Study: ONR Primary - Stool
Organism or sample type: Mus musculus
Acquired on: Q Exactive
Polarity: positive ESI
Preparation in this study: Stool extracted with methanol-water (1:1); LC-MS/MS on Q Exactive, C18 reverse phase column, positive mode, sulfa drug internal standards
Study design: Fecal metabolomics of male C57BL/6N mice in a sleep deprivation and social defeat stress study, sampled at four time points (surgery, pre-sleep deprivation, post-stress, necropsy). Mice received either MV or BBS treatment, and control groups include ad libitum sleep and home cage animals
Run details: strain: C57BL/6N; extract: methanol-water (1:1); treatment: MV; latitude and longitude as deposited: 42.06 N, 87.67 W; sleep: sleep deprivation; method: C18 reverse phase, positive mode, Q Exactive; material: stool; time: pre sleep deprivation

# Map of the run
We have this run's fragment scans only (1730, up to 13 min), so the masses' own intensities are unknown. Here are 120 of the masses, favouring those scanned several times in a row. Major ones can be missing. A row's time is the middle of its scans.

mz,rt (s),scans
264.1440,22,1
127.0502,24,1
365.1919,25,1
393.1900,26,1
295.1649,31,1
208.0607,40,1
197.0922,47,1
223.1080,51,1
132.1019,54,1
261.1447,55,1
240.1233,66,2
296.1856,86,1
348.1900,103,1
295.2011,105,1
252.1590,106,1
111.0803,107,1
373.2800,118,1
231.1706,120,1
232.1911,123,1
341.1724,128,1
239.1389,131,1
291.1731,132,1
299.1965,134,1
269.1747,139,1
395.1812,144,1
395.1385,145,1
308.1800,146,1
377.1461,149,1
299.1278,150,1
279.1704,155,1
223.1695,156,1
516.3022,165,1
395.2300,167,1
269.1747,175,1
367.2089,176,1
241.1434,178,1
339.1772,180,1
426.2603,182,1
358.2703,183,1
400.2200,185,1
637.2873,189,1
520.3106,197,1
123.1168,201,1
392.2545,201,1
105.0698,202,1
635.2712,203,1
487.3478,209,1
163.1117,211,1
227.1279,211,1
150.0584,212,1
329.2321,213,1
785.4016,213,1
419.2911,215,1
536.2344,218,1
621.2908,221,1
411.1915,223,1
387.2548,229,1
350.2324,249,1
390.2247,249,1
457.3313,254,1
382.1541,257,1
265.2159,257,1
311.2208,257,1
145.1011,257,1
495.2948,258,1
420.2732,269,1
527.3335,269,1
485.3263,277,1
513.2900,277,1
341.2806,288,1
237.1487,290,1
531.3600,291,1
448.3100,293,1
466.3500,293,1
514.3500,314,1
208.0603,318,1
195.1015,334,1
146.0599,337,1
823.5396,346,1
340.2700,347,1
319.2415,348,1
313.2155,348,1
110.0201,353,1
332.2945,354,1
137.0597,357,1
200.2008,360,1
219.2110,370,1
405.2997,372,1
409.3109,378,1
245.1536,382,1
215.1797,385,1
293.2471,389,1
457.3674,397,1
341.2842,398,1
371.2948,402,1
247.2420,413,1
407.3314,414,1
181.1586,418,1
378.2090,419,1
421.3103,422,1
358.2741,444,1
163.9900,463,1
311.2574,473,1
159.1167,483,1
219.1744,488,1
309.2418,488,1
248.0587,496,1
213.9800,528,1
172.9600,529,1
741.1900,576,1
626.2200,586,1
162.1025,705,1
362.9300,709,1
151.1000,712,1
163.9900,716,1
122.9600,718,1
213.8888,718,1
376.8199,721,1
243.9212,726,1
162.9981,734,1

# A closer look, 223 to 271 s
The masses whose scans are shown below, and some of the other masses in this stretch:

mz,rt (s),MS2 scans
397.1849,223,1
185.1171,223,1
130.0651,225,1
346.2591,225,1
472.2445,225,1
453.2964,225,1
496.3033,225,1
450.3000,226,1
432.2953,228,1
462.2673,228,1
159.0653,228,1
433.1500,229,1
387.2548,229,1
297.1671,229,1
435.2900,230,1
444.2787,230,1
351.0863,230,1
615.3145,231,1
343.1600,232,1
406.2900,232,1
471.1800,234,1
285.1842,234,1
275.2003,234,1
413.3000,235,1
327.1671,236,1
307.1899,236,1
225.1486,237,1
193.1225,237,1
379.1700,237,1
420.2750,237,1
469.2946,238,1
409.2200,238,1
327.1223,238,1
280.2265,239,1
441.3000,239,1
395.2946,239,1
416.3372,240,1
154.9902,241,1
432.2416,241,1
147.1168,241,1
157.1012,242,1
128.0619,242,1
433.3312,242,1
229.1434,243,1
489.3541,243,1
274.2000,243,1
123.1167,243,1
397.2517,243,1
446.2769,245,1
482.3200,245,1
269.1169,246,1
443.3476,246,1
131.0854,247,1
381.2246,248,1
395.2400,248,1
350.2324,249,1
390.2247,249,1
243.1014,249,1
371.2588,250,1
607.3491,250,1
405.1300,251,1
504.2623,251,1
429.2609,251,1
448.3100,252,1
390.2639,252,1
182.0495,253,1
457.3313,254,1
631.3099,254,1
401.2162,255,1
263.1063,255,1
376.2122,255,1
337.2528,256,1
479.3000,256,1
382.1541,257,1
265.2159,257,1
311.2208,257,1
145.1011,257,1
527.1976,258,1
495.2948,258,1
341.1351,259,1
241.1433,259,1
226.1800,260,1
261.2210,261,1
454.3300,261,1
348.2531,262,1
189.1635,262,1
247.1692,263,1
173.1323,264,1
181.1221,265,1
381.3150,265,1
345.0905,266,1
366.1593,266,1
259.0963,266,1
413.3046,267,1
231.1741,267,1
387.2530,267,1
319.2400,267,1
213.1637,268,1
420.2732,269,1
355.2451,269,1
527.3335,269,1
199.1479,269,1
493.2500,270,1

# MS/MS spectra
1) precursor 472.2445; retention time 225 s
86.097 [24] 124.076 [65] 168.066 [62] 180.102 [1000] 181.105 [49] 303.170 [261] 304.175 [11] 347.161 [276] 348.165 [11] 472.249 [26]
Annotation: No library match. Candidate ion formulas, none certain: C25H34N3O6+, score 0.55. If right, neutral C25H33N3O6, [M+H]+. If C25H34N3O6+: fragment formulas: 347.161 C18H23N2O5+, 303.170 C17H23N2O3+, 180.102 C10H14NO2+, 168.066 C8H10NO3+, 124.076 C7H10NO+.

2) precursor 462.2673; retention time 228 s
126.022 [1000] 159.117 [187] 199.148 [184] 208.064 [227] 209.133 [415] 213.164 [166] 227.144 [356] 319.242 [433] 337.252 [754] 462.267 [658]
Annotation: Best ion formula, uncertain: C26H40NO4S+.
Assigned peaks:
m/z 126.022 C2H8NO3S+
m/z 159.117 C12H15+
m/z 199.148 C15H19+
m/z 208.064 C7H14NO4S+
m/z 209.133 C16H17+
m/z 213.164 C16H21+
m/z 227.144 C16H19O+
m/z 319.242 C24H31+
m/z 337.252 C24H33O+ (C2H7NO3S lost)
m/z 462.267 precursor

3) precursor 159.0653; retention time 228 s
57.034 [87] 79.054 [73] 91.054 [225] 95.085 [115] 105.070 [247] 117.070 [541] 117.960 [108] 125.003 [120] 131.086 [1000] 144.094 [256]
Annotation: Best ion formula, uncertain: C7H11O4+. This scan alone may not settle the call.

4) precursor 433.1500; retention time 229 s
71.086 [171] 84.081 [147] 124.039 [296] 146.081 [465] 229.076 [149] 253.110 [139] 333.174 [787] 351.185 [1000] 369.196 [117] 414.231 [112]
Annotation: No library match. No formula scored well. By mass alone: 146.081 C6H12NO3+, 124.039 C6H6NO2+, 84.081 C5H10N+, 71.086 C5H11+.

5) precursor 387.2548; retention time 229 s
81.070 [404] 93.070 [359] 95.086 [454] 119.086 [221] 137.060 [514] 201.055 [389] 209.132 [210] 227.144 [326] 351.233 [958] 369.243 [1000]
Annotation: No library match. No formula scored well. By mass alone: 119.086 C9H11+, 95.086 C7H11+, 93.070 C7H9+, 81.070 C6H9+.

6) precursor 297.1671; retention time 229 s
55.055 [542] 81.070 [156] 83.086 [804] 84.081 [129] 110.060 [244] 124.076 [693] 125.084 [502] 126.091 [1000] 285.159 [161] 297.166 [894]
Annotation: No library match. No formula scored well. By mass alone: 126.091 C7H12NO+, 124.076 C7H10NO+, 84.081 C5H10N+, 83.086 C6H11+, 81.070 C6H9+, 55.055 C4H7+.

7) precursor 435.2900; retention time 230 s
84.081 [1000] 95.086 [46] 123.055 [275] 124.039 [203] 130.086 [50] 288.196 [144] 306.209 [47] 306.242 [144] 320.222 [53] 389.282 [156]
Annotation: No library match. No formula scored well. By mass alone: 130.086 C6H12NO2+, 124.039 C6H6NO2+, 123.055 C6H7N2O+, 84.081 C5H10N+.

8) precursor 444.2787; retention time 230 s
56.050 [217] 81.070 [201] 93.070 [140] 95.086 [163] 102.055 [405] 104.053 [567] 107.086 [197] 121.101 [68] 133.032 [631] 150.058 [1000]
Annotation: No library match. Candidate ion formulas, none certain: C23H42NO5S+, score 0.52. If C23H42NO5S+: fragments: 150.058 C5H12NO2S+, 133.032 C5H9O2S+, 121.101 C9H13+, 107.086 C8H11+, 104.053 C4H10NS+, 102.055 C4H8NO2+, 95.086 C7H11+, 93.070 C7H9+, 81.070 C6H9+, 56.050 C3H6N+.

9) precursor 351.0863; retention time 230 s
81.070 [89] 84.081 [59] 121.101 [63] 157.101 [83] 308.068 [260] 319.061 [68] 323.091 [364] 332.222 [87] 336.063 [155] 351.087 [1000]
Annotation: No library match. No formula scored well. Losses from the precursor: CO to 323.091, CH4O to 319.061. By mass alone: 121.101 C9H13+, 84.081 C5H10N+, 81.070 C6H9+.

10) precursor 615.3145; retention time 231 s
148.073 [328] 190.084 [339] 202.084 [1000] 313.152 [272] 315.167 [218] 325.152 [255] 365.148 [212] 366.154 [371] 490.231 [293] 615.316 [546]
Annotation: [M+Na]+ of C33H44N4O6; best candidate, uncertain: Urobilinogen, CCC1=C(C)C(Cc2[nH]c(Cc3[nH]c(CC4NC(=O)C(C)=C4CC)c(C)c3CCC(=O)O)c(CCC(=O)O)c2C)NC1=O.
Assigned peaks:
m/z 148.073 C7H11NNaO+
m/z 190.084 C9H13NNaO2+
m/z 202.084 C10H13NNaO2+
m/z 365.148 C19H22N2NaO4+
m/z 490.231 C26H33N3NaO5+ (C7H11NO lost)
m/z 615.316 precursor
Structure candidates for C33H44N4O6 [M+Na]+, most likely first:
Urobilinogen, CCC1=C(C)C(Cc2[nH]c(Cc3[nH]c(CC4NC(=O)C(C)=C4CC)c(C)c3CCC(=O)O)c(CCC(=O)O)c2C)NC1=O, p=64%
CCC1=C(C)C(Cc2[nH]c(Cc3[nH]c(CC4NC(=O)C(CC)=C4C)c(C)c3CCC(=O)O)c(CCC(=O)O)c2C)NC1=O, p=4%
other, p=32%

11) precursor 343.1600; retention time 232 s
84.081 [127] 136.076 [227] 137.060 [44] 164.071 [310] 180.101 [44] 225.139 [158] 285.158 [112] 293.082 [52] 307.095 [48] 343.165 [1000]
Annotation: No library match. No formula scored well. By mass alone: 136.076 C8H10NO+, 84.081 C5H10N+.

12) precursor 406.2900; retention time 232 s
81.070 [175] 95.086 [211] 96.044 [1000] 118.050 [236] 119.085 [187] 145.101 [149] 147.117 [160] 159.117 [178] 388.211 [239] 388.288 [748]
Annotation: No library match. No formula scored well. By mass alone: 159.117 C12H15+, 147.117 C11H15+, 145.101 C11H13+, 119.085 C9H11+, 118.050 C4H8NO3+, 96.044 C5H6NO+, 95.086 C7H11+, 81.070 C6H9+.

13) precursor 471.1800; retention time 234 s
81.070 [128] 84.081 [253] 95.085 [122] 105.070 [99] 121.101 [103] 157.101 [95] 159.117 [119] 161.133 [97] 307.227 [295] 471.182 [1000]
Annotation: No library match. Candidate ion formulas, none certain: C21H31N2O8S+, score 0.17. By mass alone: 161.133 C12H17+, 159.117 C12H15+, 157.101 C12H13+, 121.101 C9H13+, 105.070 C8H9+, 95.085 C7H11+, 84.081 C5H10N+, 81.070 C6H9+.

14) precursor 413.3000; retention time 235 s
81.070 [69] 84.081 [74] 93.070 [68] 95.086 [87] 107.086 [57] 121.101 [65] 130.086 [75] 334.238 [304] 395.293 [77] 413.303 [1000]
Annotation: Best ion formula, uncertain: C22H41N2O5+. This scan alone may not settle the call.
Assigned peaks:
m/z 81.070 C6H9+
m/z 84.081 C5H10N+
m/z 93.070 C7H9+
m/z 95.086 C7H11+
m/z 107.086 C8H11+
m/z 121.101 C9H13+
m/z 130.086 C6H12NO2+
m/z 334.238 C20H32NO3+
m/z 395.293 C22H39N2O4+ (H2O lost)
m/z 413.303 precursor

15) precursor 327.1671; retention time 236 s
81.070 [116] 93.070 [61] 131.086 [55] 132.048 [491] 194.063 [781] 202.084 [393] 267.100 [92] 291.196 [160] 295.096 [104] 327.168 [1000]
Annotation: Best ion formula, uncertain: C17H24N2NaO3+. This scan alone may not settle the call.

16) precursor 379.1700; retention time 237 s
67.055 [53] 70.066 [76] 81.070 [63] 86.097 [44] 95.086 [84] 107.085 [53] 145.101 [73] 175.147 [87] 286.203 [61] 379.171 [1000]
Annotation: Best ion formula, uncertain: C19H27N2O4S+. This scan alone may not settle the call.
Assigned peaks:
m/z 67.055 C5H7+
m/z 70.066 C4H8N+
m/z 81.070 C6H9+
m/z 86.097 C5H12N+
m/z 95.086 C7H11+
m/z 107.085 C8H11+
m/z 145.101 C11H13+
m/z 175.147 C13H19+
m/z 286.203 C18H26N2O+•
m/z 379.171 precursor

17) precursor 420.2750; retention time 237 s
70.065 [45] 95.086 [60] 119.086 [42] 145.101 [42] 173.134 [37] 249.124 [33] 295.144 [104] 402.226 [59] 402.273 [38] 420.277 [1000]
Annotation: Best ion formula, uncertain: C24H38NO5+. This scan alone may not settle the call.
Assigned peaks:
m/z 70.065 C4H8N+
m/z 95.086 C7H11+
m/z 119.086 C9H11+
m/z 145.101 C11H13+
m/z 420.277 precursor

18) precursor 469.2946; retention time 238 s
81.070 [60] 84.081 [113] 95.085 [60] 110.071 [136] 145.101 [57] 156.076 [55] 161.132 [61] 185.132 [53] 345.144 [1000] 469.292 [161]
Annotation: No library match. No formula scored well. By mass alone: 161.132 C12H17+, 156.076 C6H10N3O2+, 145.101 C11H13+, 110.071 C5H8N3+, 95.085 C7H11+, 84.081 C5H10N+, 81.070 C6H9+.

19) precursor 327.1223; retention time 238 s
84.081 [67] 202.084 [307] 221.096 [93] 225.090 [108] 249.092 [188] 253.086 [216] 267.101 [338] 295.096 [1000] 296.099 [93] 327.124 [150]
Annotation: Composition C19H19O5+; not identified further.
Assigned peaks:
m/z 221.096 C16H13O+ (C3H6O4 lost)
m/z 225.090 C15H13O2+ (C4H6O3 lost)
m/z 249.092 C17H13O2+ (C2H6O3 lost)
m/z 253.086 C16H13O3+ (C3H6O2 lost)
m/z 267.101 C17H15O3+ (C2H4O2 lost)
m/z 295.096 C18H15O4+ (CH4O lost)
m/z 327.124 precursor

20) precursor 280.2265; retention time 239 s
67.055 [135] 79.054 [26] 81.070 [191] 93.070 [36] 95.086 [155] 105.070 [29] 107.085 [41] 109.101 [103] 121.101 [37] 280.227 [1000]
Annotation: Composition C17H30NO2+; not identified further. This scan alone may not settle the call.
Assigned peaks:
m/z 67.055 C5H7+
m/z 79.054 C6H7+
m/z 81.070 C6H9+ (C11H21NO2 lost)
m/z 93.070 C7H9+ (C10H21NO2 lost)
m/z 95.086 C7H11+ (C10H19NO2 lost)
m/z 105.070 C8H9+ (C9H21NO2 lost)
m/z 107.085 C8H11+ (C9H19NO2 lost)
m/z 109.101 C8H13+ (C9H17NO2 lost)
m/z 121.101 C9H13+ (C8H17NO2 lost)
m/z 280.227 precursor

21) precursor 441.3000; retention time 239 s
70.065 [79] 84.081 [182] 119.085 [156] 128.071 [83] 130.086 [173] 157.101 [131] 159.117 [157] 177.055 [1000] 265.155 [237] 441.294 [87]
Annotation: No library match. No formula scored well. By mass alone: 159.117 C12H15+, 157.101 C12H13+, 128.071 C6H10NO2+, 119.085 C9H11+, 84.081 C5H10N+, 70.065 C4H8N+.

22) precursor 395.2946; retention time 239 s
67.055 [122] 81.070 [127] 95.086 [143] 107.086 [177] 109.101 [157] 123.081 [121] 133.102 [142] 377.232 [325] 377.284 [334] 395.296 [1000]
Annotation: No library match. No formula scored well. Losses from the precursor: H2O to 377.284. By mass alone: 123.081 C8H11O+, 109.101 C8H13+, 107.086 C8H11+, 95.086 C7H11+, 81.070 C6H9+, 67.055 C5H7+.

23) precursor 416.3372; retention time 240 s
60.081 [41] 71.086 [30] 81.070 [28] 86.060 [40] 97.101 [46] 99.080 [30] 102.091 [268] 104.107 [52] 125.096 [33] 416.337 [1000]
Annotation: Best ion formula, uncertain: C23H46NO5+.
Assigned peaks:
m/z 60.081 C3H10N+
m/z 71.086 C5H11+
m/z 81.070 C6H9+
m/z 86.060 C4H8NO+
m/z 97.101 C7H13+
m/z 99.080 C6H11O+
m/z 102.091 C5H12NO+
m/z 104.107 C5H14NO+
m/z 125.096 C8H13O+
m/z 416.337 precursor

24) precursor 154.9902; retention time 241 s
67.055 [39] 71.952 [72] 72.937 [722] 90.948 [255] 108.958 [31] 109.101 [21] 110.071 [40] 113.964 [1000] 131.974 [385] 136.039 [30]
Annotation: Reads as inorganic or metal-containing ion.

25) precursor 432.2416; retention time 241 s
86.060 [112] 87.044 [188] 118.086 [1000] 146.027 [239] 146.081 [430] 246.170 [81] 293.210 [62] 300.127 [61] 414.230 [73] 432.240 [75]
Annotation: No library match. Candidate ion formulas, none certain: C21H38NO6S+, score 0.89. If right, neutral C21H37NO6S, [M+H]+. If C21H38NO6S+: assigned ions: 414.230 C21H36NO5S+, 300.127 C14H22NO4S+, 293.210 C18H29O3+, 246.170 C12H24NO4+, 146.081 C6H12NO3+, 146.027 C5H8NO2S+, 118.086 C5H12NO2+, 87.044 C4H7O2+, 86.060 C4H8NO+.

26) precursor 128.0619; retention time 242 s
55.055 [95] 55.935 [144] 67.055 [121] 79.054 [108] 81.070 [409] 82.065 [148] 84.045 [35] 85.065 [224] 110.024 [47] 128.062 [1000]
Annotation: Reads as inorganic or metal-containing ion. This scan alone may not settle the call.

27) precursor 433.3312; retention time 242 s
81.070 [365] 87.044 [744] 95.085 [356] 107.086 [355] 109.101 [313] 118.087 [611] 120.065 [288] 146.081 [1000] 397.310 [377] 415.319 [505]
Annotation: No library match. No formula scored well. Losses from the precursor: 2 H2O to 397.310. By mass alone: 146.081 C6H12NO3+, 120.065 C4H10NO3+, 118.087 C5H12NO2+, 109.101 C8H13+, 107.086 C8H11+, 95.085 C7H11+, 87.044 C4H7O2+, 81.070 C6H9+.

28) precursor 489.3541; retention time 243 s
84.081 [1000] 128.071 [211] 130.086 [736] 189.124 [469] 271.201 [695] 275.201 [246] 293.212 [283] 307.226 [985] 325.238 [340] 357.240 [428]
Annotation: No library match. No formula scored well. By mass alone: 130.086 C6H12NO2+, 84.081 C5H10N+.

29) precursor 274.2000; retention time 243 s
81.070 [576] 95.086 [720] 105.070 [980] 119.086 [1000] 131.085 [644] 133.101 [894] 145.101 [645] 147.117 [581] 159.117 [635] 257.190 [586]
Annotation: Best ion formula, uncertain: C14H28NO4+.
Assigned peaks:
m/z 81.070 C6H9+ (C8H19NO4 lost)
m/z 95.086 C7H11+ (C7H17NO4 lost)
m/z 105.070 C8H9+
m/z 119.086 C9H11+
m/z 131.085 C10H11+
m/z 133.101 C10H13+
m/z 145.101 C11H13+
m/z 147.117 C11H15+
m/z 159.117 C12H15+

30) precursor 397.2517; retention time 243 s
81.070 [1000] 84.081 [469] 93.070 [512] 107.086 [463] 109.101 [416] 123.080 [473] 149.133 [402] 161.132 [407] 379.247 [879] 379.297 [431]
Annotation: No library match. No formula scored well. By mass alone: 161.132 C12H17+, 149.133 C11H17+, 123.080 C8H11O+, 109.101 C8H13+, 107.086 C8H11+, 93.070 C7H9+, 84.081 C5H10N+, 81.070 C6H9+.

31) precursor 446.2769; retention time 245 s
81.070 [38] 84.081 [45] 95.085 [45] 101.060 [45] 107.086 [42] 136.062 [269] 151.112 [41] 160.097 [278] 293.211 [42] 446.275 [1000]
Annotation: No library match. No formula scored well. By mass alone: 160.097 C7H14NO3+, 151.112 C10H15O+, 136.062 C5H6N5+, 107.086 C8H11+, 101.060 C5H9O2+, 95.085 C7H11+, 84.081 C5H10N+, 81.070 C6H9+.

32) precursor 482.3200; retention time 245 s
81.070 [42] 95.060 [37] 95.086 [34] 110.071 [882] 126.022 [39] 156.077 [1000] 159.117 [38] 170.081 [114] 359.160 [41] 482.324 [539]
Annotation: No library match. No formula scored well. By mass alone: 170.081 C8H12NO3+, 156.077 C6H10N3O2+, 110.071 C5H8N3+.

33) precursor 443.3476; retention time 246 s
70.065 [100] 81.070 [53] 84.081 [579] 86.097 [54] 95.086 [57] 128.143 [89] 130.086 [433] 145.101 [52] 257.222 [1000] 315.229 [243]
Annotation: C24H47N2O5+; most likely C24H46N2O5 as [M+H]+. No structure assigned. This scan alone may not settle the call.
Assigned peaks:
m/z 70.065 C4H8N+
m/z 81.070 C6H9+
m/z 84.081 C5H10N+
m/z 86.097 C5H12N+
m/z 95.086 C7H11+
m/z 128.143 C8H18N+
m/z 130.086 C6H12NO2+
m/z 145.101 C11H13+
m/z 257.222 C14H29N2O2+ (C10H18O3 lost)
m/z 315.229 C16H31N2O4+ (C8H16O lost)

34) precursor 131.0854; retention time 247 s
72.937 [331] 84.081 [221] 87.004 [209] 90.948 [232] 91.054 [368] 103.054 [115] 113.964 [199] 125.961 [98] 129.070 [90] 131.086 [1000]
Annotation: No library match. No formula scored well. Losses from the precursor: C2H4 to 103.054. By mass alone: 129.070 C10H9+, 103.054 C8H7+, 91.054 C7H7+.

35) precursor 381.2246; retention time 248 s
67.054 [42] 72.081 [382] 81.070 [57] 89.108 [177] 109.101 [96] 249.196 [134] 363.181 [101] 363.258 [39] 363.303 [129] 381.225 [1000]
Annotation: Best ion formula, uncertain: C19H34NaO6+. This ion alone may not settle the call.

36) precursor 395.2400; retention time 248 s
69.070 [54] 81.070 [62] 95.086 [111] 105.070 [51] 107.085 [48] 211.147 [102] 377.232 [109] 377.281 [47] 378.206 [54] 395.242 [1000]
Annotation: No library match. No formula scored well. By mass alone: 107.085 C8H11+, 105.070 C8H9+, 95.086 C7H11+, 81.070 C6H9+, 69.070 C5H9+.

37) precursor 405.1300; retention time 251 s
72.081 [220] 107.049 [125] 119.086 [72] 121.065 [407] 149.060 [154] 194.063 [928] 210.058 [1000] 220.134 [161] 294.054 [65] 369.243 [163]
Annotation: Best ion formula, uncertain: C22H22NaO6+. This ion alone may not settle the call. Much of the strong signal is not assigned to this ion.

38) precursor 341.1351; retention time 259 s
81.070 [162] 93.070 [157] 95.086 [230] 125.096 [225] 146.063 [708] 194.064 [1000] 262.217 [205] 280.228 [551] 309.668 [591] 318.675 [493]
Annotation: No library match. No formula scored well. By mass alone: 125.096 C8H13O+, 95.086 C7H11+, 93.070 C7H9+, 81.070 C6H9+.

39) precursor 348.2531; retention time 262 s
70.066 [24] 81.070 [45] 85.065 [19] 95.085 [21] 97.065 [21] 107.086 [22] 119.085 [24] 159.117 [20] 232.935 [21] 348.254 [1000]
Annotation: Composition C21H34NO3+; not identified further.
Assigned peaks:
m/z 70.066 C4H8N+
m/z 81.070 C6H9+
m/z 85.065 C5H9O+
m/z 95.085 C7H11+
m/z 97.065 C6H9O+
m/z 107.086 C8H11+
m/z 119.085 C9H11+
m/z 159.117 C12H15+ (C9H19NO3 lost)
m/z 348.254 precursor

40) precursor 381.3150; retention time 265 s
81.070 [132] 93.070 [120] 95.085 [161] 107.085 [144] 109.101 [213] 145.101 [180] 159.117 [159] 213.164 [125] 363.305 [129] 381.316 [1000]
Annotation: Level 3: related to the [M+H-H2O]+ ion of 22R-hydroxycholesterol (LMST01010086), CC(C)CCC(O)C(C)C1CCC2C3CC=C4CC(O)CCC4(C)C3CCC12C, with -H4 (-4.0313 Da). That gives C27H41O+. The scaffold is a hypothesis.
Assigned peaks:
m/z 81.070 C6H9+
m/z 93.070 C7H9+
m/z 95.085 C7H11+
m/z 107.085 C8H11+
m/z 109.101 C8H13+
m/z 145.101 C11H13+
m/z 159.117 C12H15+
m/z 213.164 C16H21+ (C11H20O lost)
m/z 363.305 C27H39+ (H2O lost)
m/z 381.316 precursor

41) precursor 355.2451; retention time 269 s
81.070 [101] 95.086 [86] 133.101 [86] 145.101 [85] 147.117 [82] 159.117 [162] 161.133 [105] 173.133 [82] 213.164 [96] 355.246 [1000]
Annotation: Ion C18H36NaO5+; neutral C18H36O5, RDBE 1; structure open.
Assigned peaks:
m/z 81.070 C6H9+
m/z 95.086 C7H11+
m/z 133.101 C10H13+
m/z 145.101 C11H13+
m/z 147.117 C11H15+
m/z 159.117 C12H15+
m/z 161.133 C12H17+
m/z 173.133 C13H17+
m/z 213.164 C16H21+
m/z 355.246 precursor

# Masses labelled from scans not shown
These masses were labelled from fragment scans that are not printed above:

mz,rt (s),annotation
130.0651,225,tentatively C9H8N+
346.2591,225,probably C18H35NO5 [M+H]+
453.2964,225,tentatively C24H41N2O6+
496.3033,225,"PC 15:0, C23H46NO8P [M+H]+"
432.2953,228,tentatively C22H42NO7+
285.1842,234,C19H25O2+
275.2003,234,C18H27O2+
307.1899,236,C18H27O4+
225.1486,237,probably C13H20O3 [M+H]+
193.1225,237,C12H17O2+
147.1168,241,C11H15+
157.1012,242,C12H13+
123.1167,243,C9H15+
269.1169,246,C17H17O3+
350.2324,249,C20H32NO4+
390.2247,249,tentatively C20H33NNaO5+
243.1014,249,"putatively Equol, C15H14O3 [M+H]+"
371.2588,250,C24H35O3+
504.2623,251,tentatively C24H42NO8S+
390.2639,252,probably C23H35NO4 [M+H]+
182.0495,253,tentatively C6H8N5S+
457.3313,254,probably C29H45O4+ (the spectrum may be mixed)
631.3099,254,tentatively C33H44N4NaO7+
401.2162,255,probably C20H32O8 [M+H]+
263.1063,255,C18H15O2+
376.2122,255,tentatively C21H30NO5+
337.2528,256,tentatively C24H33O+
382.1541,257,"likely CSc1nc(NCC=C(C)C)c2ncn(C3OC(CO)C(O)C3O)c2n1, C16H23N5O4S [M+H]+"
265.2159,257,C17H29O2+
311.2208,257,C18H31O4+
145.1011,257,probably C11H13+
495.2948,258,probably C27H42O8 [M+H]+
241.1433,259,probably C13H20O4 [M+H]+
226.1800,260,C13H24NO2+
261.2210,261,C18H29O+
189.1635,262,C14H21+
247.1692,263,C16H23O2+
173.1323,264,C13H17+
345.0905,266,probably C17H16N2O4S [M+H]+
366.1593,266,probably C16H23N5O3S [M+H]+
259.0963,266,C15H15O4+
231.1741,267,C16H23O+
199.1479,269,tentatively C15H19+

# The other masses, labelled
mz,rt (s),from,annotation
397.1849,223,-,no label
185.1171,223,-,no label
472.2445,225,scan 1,no label
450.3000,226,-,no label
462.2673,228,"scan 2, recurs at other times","tentatively C26H40NO4S+ (perhaps background, or a peak's tail)"
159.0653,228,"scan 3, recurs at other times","tentatively C7H11O4+ (perhaps background, or a peak's tail)"
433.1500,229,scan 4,no label
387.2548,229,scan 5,no label
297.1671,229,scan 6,no label
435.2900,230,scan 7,no label
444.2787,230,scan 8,no label
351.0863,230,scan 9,no label
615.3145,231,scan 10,"tentatively Urobilinogen, C33H44N4O6 [M+Na]+"
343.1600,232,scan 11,no label
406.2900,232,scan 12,no label
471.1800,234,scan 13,no label
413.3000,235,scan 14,tentatively C22H41N2O5+
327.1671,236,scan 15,tentatively C17H24N2NaO3+
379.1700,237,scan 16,tentatively C19H27N2O4S+
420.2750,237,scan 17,tentatively C24H38NO5+
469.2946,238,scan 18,no label
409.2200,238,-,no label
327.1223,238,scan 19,C19H19O5+
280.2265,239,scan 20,probably C17H30NO2+
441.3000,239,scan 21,no label
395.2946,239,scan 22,no label
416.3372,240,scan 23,tentatively C23H46NO5+
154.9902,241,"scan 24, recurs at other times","probably an inorganic or metal-containing ion (perhaps background, or a peak's tail)"
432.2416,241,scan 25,no label
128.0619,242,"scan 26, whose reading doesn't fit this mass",no label
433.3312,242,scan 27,no label
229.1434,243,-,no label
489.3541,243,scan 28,no label
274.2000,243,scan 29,tentatively C14H28NO4+
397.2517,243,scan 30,no label
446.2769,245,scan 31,no label
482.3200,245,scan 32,no label
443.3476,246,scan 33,probably C24H46N2O5 [M+H]+
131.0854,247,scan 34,no label
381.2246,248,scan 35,tentatively C19H34NaO6+
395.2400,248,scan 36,no label
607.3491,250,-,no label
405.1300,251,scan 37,tentatively C22H22NaO6+ (the spectrum may be mixed)
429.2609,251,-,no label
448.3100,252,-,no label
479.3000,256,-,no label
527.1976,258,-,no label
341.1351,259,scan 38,no label
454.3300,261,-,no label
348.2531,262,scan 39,C21H34NO3+
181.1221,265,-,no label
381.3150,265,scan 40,C27H41O+
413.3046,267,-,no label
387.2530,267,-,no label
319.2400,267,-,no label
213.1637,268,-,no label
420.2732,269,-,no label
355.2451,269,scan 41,C18H36NaO5+
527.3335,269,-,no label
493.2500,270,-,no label